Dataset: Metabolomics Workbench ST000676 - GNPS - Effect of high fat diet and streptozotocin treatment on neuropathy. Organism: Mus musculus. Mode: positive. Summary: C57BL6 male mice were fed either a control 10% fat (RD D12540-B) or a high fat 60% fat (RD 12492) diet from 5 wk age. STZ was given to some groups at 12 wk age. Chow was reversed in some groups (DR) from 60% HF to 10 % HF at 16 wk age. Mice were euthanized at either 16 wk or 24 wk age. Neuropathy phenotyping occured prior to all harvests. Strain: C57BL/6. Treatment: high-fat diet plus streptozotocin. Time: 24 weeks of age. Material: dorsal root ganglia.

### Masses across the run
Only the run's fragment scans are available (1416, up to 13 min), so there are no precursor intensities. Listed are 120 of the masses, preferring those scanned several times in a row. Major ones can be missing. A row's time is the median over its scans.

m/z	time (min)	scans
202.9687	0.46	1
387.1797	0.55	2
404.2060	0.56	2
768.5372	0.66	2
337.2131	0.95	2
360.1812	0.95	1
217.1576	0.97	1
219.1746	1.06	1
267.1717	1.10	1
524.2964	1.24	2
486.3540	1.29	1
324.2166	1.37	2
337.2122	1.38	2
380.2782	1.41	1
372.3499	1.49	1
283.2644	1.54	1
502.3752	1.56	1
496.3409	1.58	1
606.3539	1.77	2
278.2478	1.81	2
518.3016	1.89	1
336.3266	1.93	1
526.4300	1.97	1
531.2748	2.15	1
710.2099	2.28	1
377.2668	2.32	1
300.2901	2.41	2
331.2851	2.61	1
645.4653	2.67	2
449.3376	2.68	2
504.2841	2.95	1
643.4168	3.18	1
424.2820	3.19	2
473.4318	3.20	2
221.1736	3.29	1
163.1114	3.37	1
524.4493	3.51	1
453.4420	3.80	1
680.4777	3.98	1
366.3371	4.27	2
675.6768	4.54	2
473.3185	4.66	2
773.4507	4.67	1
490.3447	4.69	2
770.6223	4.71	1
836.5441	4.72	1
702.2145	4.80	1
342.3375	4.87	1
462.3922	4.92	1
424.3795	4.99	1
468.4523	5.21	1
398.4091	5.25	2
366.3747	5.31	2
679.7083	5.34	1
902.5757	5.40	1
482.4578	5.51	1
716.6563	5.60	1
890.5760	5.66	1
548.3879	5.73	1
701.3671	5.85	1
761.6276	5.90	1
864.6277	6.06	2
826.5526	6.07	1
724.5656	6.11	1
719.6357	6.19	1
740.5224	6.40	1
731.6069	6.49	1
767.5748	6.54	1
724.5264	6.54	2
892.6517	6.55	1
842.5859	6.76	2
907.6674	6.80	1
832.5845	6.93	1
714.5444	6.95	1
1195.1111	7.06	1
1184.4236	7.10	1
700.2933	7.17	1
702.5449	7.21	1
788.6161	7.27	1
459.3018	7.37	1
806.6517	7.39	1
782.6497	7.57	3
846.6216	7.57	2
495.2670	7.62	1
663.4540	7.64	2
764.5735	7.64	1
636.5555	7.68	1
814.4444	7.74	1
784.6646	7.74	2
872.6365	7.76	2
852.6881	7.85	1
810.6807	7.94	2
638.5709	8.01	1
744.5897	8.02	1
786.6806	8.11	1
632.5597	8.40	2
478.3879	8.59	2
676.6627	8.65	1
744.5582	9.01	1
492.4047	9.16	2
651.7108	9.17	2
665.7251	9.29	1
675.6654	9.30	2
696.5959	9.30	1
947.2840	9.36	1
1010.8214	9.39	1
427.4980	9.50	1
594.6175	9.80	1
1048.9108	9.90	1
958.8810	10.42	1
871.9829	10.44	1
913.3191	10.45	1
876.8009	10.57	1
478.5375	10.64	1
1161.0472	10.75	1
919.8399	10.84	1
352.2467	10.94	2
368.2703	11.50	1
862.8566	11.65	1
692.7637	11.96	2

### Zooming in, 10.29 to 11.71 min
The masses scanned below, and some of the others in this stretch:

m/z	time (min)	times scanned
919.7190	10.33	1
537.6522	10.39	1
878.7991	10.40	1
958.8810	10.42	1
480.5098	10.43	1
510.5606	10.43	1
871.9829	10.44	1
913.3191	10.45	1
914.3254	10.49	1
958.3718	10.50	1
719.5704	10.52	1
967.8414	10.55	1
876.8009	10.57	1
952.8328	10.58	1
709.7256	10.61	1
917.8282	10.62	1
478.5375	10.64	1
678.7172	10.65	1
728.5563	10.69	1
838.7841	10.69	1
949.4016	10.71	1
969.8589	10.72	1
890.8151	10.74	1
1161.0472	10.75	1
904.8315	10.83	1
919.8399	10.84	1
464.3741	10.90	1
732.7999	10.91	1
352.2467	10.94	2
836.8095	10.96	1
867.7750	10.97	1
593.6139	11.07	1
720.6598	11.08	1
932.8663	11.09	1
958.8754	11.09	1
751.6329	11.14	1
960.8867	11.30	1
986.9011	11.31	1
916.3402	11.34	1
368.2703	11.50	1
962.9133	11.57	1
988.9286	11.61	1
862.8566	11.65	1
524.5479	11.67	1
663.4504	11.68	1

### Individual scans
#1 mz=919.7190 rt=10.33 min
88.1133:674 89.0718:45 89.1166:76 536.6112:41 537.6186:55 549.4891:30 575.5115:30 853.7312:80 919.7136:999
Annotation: Best ion formula, uncertain: C57H100KO6+. This ion alone may not settle the call.

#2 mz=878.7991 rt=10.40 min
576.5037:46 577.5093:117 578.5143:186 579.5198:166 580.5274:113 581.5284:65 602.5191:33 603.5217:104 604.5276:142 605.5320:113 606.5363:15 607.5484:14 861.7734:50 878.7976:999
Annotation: The ion is best explained as C58H104NO4+.

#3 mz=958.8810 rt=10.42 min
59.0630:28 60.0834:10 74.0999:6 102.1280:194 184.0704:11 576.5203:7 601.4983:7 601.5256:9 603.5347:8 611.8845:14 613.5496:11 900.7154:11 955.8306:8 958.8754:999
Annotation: Composition C61H116NO6+; not identified further. This scan alone may not settle the call.

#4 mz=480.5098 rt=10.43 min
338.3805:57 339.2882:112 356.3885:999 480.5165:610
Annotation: Best ion formula, uncertain: C32H66NO+.

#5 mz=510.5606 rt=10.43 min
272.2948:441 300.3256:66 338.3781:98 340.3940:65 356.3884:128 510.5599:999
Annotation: Likely formula C34H72NO ([M]+, ion C34H72NO+).
Chance of each structure for C34H72NO [M]+: CCCCCCCCCCCCCCCCC[N+](CCO)(CCCC)CCCCCCCCCCC (in silico), p=14% | something else, p=86%

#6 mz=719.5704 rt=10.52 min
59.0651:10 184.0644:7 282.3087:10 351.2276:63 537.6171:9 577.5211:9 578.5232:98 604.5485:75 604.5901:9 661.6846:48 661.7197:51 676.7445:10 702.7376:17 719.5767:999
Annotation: Best ion formula, uncertain: C49H76NaO2+. This ion alone may not settle the call.

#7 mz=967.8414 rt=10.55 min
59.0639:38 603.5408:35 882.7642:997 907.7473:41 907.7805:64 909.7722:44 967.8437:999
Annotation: Composition C61H111N2O6+; not identified further. This ion alone may not settle the call.

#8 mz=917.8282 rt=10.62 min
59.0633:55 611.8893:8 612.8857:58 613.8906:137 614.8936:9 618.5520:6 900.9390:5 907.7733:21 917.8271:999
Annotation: Best ion formula, uncertain: C57H109N2O6+. This ion alone may not settle the call.

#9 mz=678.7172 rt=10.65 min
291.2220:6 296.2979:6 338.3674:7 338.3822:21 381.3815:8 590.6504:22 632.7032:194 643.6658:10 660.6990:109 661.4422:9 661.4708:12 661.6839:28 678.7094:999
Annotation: Best ion formula, uncertain: C45H92NO2+.
Chance of each structure for C45H91NO2 [M+H]+: 2-[di(henicosyl)amino]propanoic acid, CCCCCCCCCCCCCCCCCCCCCN(CCCCCCCCCCCCCCCCCCCCC)C(C)C(=O)O, p=6% | 2-[di(icosyl)amino]pentanoic acid, CCCCCCCCCCCCCCCCCCCCN(CCCCCCCCCCCCCCCCCCCC)C(CCC)C(=O)O, p=4% | something else, p=90%

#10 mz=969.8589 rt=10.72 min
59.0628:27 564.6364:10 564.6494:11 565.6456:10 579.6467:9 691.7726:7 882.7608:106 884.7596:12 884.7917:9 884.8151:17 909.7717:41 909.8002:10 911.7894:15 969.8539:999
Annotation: Best ion formula, uncertain: C61H113N2O6+. This ion alone may not settle the call.

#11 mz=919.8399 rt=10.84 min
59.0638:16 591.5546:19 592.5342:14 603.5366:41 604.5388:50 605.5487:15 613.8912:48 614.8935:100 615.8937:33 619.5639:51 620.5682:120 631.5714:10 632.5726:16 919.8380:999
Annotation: Best ion formula, uncertain: C57H111N2O6+. This ion alone may not settle the call.

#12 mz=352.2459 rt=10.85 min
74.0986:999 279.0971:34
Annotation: Best ion formula, uncertain: C20H34NO4+. This scan alone may not settle the call.

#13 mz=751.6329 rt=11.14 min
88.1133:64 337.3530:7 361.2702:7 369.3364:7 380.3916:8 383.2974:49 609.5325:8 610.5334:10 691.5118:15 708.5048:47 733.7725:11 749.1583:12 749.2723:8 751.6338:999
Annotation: Best ion formula, uncertain: C51H84NaO2+. This ion alone may not settle the call.

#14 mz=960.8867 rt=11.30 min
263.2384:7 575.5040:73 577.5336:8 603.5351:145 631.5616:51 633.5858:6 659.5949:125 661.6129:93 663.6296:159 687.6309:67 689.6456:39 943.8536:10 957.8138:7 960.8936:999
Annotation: Best ion formula, uncertain: C61H118NO6+.

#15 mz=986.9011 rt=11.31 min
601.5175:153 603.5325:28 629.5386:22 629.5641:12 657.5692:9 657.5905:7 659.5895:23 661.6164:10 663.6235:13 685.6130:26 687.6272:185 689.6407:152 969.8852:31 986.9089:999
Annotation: Best ion formula, uncertain: C63H120NO6+.

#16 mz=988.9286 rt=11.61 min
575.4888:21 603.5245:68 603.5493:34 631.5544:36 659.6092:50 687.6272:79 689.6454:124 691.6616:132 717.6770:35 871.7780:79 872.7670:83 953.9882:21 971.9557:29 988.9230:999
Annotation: Composition C63H122NO6+; not identified further. Likely class: Glycerolipids.

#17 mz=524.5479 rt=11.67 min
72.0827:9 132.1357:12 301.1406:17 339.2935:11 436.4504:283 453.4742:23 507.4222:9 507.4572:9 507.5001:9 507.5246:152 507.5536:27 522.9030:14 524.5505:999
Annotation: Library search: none. Tentative formulas, best first: C33H70N3O+ 0.52. Top candidate: [M+H]+ of C33H69N3O. Mass differences fit NH3 to 507.5246.

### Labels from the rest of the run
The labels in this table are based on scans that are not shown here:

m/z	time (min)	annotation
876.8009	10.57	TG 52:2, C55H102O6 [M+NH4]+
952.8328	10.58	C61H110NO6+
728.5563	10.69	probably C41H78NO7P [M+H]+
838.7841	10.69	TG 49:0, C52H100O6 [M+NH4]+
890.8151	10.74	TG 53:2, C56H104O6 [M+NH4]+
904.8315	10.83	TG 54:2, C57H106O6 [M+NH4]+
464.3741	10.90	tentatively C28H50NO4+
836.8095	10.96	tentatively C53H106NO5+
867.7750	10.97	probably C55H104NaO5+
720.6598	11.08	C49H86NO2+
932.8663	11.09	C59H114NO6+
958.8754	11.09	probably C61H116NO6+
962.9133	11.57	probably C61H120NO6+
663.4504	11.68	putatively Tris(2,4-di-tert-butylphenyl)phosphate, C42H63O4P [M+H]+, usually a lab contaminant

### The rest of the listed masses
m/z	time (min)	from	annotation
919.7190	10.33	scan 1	tentatively C57H100KO6+
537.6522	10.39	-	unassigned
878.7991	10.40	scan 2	C58H104NO4+
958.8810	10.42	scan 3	probably C61H116NO6+
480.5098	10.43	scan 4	tentatively C32H66NO+
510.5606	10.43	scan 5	probably C34H72NO [M]+
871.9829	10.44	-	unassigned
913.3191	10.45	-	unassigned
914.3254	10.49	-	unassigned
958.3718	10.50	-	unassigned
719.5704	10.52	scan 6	tentatively C49H76NaO2+
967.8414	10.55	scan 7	probably C61H111N2O6+
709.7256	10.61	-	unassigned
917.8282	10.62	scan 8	tentatively C57H109N2O6+
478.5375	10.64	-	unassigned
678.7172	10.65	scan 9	tentatively C45H92NO2+
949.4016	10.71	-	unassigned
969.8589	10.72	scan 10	tentatively C61H113N2O6+
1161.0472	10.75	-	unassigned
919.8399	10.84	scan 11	tentatively C57H111N2O6+
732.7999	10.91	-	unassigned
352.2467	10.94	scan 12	tentatively C20H34NO4+
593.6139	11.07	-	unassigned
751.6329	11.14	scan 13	tentatively C51H84NaO2+
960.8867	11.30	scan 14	tentatively C61H118NO6+
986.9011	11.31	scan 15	tentatively C63H120NO6+
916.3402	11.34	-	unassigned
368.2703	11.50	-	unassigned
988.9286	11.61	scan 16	C63H122NO6+
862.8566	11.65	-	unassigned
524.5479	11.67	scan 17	unassigned